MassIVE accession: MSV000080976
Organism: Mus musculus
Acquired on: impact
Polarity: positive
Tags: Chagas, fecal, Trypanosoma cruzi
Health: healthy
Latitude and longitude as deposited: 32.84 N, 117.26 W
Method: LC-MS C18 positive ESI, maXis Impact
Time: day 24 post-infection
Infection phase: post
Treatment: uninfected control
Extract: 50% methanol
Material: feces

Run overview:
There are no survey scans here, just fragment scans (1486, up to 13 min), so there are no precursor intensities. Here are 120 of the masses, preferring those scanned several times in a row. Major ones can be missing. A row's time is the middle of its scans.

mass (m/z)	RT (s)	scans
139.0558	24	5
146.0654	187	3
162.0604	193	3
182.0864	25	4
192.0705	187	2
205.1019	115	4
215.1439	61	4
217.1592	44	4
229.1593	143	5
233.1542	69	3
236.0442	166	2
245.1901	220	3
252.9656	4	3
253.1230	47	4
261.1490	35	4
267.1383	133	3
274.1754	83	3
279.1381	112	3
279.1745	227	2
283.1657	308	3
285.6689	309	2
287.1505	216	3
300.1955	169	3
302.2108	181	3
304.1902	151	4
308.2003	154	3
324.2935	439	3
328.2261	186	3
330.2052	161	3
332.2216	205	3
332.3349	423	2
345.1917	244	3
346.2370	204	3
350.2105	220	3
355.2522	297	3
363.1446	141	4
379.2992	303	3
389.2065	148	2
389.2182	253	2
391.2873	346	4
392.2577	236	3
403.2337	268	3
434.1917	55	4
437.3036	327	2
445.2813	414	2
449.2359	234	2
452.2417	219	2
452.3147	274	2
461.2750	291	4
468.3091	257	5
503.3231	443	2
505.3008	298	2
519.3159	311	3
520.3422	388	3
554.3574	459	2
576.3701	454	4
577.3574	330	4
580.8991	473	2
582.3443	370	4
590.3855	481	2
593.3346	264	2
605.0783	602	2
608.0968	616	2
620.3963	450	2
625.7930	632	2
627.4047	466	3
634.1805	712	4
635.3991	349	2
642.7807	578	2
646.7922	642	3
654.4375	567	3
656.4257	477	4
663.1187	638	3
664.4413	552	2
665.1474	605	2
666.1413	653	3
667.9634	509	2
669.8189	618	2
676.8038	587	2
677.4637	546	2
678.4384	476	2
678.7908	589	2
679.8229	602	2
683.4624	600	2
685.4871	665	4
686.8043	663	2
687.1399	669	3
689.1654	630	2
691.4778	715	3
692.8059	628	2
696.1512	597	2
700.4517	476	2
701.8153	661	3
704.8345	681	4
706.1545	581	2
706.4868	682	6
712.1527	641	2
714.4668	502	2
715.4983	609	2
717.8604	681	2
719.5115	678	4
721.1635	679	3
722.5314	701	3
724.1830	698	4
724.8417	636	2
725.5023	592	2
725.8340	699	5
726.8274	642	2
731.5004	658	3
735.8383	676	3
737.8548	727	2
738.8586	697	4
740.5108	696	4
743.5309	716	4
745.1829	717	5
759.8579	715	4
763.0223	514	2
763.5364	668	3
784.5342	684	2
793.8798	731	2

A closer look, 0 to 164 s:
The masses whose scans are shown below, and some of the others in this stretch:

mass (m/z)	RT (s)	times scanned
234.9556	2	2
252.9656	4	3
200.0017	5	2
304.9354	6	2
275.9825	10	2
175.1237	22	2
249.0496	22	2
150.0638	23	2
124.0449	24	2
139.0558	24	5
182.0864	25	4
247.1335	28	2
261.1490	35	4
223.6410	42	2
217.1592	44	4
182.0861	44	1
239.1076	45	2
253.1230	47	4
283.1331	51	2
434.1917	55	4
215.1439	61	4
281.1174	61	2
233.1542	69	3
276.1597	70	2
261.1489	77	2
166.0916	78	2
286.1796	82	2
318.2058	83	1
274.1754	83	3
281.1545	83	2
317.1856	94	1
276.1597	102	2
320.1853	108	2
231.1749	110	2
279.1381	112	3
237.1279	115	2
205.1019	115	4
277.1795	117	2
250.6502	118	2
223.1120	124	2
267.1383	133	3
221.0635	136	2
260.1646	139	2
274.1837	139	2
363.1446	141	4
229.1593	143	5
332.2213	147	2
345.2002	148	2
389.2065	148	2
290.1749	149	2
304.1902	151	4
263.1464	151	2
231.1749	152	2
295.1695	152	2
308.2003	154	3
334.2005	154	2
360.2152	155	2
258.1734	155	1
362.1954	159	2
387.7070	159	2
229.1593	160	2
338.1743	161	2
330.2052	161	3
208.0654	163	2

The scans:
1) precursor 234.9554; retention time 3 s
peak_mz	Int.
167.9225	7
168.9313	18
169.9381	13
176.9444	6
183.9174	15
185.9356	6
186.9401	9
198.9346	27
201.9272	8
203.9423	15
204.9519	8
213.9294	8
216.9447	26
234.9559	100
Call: Likely inorganic or metal-containing ion. Confidence 0.80.

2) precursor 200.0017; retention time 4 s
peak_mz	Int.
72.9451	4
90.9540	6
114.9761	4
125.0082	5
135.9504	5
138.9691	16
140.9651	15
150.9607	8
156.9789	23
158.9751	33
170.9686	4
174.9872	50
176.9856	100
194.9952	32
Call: Likely inorganic or metal-containing ion. Confidence 0.80.

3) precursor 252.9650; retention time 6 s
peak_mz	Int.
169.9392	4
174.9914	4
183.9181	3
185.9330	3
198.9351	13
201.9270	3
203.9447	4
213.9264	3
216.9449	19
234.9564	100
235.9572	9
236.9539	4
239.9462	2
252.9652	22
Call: Likely inorganic or metal-containing ion. Confidence 0.80.

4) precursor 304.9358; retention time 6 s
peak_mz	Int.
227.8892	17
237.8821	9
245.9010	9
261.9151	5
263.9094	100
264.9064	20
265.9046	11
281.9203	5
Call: Likely inorganic or metal-containing ion. Confidence 0.80.

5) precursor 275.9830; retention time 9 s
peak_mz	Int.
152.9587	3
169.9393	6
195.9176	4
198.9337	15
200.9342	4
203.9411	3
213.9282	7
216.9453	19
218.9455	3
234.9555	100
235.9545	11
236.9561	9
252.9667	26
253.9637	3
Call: Likely inorganic or metal-containing ion. Confidence 0.80.

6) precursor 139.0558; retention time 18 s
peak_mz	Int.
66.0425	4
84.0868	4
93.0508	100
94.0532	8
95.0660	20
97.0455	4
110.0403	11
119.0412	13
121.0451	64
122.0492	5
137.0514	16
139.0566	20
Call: Mass differences fit H2O to 121.0451, CO2 to 95.0660, CH2O2 to 93.0508. No formula scored well. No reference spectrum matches.

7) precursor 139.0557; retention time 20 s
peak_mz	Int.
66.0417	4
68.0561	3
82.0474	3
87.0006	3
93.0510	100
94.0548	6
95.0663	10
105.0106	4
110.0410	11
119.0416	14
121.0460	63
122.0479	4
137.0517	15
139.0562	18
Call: Mass differences fit H2O to 121.0460, CH2O2 to 93.0510. No formula scored well. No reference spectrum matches.

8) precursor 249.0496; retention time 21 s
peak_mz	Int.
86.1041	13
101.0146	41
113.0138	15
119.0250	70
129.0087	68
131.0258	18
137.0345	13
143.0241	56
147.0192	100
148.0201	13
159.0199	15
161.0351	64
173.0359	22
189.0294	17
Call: Likely calcium adduct ion: CaC11H14N2Cl+. Confidence 0.58.

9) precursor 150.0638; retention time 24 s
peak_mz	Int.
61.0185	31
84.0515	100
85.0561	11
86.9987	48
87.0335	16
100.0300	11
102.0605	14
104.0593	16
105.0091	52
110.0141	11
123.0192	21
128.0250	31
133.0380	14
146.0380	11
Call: Mass differences fit NH3 to 133.0380, CH2O2 to 104.0593, CH4S to 102.0605. No formula scored well. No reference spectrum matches.

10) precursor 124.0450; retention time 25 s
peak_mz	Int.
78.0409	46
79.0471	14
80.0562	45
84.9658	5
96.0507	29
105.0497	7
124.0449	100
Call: Mass differences fit CO to 96.0507, CO2 to 80.0562. No formula scored well. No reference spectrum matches.

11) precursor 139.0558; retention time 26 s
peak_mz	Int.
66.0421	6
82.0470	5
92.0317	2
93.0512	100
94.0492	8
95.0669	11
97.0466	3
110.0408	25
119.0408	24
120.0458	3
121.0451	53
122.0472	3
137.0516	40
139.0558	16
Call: Mass differences fit H2O to 121.0451, CO2 to 95.0669, CH2O2 to 93.0512. No formula scored well. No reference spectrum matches.

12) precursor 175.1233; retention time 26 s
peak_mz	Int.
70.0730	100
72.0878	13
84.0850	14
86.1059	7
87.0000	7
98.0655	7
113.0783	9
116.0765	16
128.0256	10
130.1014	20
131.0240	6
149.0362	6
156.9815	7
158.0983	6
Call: Mass differences fit CH3NO to 130.1014. Low-mass fragments fit 158.0983 C11H12N+. No formula scored well. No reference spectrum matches.

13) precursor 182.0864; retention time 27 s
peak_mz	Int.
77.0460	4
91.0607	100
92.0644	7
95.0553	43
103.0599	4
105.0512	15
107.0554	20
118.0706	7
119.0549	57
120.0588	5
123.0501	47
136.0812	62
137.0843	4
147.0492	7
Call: Mass differences fit CH2O2 to 136.0812, C2H5NO2 to 107.0554. No formula scored well. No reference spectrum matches.

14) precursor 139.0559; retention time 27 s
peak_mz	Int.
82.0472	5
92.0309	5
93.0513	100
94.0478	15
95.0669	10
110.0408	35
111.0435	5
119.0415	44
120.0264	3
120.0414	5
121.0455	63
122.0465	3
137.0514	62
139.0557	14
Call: Mass differences fit H2O to 121.0455, CO2 to 95.0669, CH2O2 to 93.0513. No formula scored well. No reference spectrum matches.

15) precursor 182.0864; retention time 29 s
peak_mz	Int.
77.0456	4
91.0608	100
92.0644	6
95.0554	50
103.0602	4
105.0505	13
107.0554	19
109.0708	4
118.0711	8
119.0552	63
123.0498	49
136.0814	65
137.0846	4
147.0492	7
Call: Mass differences fit CH2O2 to 136.0814, C2H5NO2 to 107.0554. No formula scored well. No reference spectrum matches.

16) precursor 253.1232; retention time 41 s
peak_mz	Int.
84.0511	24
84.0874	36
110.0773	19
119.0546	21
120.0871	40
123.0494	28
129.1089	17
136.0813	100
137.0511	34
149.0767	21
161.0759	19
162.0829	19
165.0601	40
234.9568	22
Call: No formula scored well. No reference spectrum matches.

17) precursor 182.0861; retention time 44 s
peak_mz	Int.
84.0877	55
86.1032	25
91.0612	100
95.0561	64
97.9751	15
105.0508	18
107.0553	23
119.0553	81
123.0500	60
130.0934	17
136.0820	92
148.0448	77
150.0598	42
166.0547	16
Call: Mass differences fit CH4O to 150.0598. No formula scored well. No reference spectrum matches.

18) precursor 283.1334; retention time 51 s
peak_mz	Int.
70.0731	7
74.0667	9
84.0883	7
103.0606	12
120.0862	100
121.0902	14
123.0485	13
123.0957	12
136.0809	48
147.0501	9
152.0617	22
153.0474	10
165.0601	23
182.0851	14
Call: Tentative composition C13H19N2O5+.

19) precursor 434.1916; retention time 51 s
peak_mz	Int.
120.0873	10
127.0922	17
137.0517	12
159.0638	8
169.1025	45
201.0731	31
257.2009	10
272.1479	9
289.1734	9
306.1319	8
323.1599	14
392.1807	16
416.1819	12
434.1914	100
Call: C17H32N5O4S2+; most likely C17H31N5O4S2 as [M+H]+. No structure assigned. This scan alone may not settle the call. Confidence 0.80.
Peak formulas, by exact mass:
434.1914: C17H32N5O4S2+ precursor
416.1819: C17H30N5O3S2+ (H2O lost)
392.1807: C15H30N5O3S2+ (C2H2O lost)
323.1599: C12H27N4O2S2+
306.1319: C12H24N3O2S2+
289.1734: C12H25N4O2S+
201.0731: C13H13S+
169.1025: C13H13+

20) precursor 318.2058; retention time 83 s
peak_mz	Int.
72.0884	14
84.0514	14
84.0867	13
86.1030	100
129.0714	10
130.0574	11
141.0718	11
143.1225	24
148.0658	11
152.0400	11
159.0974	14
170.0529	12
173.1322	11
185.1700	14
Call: Tentative composition C14H28N3O5+. This scan alone may not settle the call. Much of the strong signal is not assigned to this ion.

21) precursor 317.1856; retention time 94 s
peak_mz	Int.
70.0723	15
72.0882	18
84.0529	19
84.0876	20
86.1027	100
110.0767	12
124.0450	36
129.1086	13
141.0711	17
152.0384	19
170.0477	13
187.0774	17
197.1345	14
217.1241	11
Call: Low-mass fragments fit 141.0711 C11H9+. No formula scored well. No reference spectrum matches.

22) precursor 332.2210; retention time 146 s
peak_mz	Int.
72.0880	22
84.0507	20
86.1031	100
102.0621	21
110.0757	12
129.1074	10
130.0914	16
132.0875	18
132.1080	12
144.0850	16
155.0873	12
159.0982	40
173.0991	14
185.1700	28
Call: The ion is C15H30N3O5+. This scan alone may not settle the call. Much of the strong signal is not assigned to this ion.

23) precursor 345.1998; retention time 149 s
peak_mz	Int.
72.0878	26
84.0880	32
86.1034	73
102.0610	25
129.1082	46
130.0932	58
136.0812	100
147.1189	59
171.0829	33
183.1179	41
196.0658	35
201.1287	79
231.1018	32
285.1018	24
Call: No formula scored well. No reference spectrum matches.

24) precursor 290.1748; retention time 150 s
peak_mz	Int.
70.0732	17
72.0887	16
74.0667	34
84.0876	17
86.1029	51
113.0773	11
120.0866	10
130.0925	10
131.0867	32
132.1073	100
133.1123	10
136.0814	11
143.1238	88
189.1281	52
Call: Low-mass fragments fit 131.0867 C10H11+. No formula scored well. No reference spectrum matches.

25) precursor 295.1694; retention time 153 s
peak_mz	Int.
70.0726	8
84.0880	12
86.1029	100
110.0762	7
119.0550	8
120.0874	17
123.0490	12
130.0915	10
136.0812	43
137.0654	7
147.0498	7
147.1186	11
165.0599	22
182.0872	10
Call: Tentative composition C15H23N2O4+. This scan alone may not settle the call. Much of the strong signal is not assigned to this ion.

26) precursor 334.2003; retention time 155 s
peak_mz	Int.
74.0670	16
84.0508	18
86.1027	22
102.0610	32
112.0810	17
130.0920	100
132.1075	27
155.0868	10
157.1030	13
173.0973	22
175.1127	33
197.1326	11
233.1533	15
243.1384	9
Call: Low-mass fragments fit 157.1030 C12H13+, 155.0868 C12H11+. No formula scored well. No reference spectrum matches.

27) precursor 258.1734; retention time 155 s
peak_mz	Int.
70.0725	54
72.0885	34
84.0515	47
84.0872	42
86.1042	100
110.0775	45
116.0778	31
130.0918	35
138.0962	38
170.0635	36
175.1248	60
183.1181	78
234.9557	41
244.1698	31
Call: No formula scored well. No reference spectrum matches.

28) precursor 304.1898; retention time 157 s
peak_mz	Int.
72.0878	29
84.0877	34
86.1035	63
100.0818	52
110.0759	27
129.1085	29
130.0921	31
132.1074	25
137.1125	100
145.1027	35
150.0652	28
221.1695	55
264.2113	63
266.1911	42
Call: Low-mass fragments fit 145.1027 C11H13+. No formula scored well. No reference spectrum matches.

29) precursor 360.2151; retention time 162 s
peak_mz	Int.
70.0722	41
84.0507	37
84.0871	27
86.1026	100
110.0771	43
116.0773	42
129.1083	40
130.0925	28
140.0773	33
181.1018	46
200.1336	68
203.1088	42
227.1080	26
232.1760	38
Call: Tentative composition C16H30N3O6+. This scan alone may not settle the call. Much of the strong signal is not assigned to this ion.

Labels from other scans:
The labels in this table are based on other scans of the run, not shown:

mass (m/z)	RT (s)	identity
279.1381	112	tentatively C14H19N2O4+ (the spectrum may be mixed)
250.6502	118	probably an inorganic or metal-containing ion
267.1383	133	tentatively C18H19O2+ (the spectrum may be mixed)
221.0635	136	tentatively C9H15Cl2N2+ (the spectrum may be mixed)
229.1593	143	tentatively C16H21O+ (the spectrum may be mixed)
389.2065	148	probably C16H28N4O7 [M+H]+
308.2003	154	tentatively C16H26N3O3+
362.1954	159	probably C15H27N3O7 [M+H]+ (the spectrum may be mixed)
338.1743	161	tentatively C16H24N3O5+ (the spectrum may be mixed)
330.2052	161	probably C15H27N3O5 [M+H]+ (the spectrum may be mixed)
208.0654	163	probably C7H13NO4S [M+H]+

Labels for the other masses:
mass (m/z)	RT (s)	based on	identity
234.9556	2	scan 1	probably an inorganic or metal-containing ion
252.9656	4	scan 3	probably an inorganic or metal-containing ion
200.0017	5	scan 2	probably an inorganic or metal-containing ion
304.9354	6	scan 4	probably an inorganic or metal-containing ion
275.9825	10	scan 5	probably an inorganic or metal-containing ion
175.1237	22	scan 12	unknown
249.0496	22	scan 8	probably a calcium adduct ion
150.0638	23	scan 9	unknown
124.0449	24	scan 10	unknown
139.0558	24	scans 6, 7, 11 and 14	unknown
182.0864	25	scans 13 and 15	unknown
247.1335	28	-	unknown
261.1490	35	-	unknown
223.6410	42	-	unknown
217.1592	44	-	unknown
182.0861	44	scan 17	unknown
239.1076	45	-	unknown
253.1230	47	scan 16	unknown
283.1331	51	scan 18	tentatively C13H19N2O5+
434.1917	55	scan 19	probably C17H31N5O4S2 [M+H]+
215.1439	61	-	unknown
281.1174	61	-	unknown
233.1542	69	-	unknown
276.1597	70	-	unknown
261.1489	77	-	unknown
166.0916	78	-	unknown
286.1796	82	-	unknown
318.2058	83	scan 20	tentatively C14H28N3O5+ (the spectrum may be mixed)
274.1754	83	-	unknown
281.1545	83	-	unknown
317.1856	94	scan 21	unknown
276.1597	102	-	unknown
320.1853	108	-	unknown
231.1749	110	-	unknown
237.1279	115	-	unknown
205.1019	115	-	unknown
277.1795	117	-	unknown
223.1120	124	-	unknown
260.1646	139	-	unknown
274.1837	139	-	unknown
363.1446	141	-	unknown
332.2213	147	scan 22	probably C15H30N3O5+ (the spectrum may be mixed)
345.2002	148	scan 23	unknown
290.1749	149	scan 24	unknown
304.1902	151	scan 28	unknown
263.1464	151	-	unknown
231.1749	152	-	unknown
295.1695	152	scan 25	tentatively C15H23N2O4+ (the spectrum may be mixed)
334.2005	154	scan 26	unknown
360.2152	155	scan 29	tentatively C16H30N3O6+ (the spectrum may be mixed)
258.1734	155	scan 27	unknown
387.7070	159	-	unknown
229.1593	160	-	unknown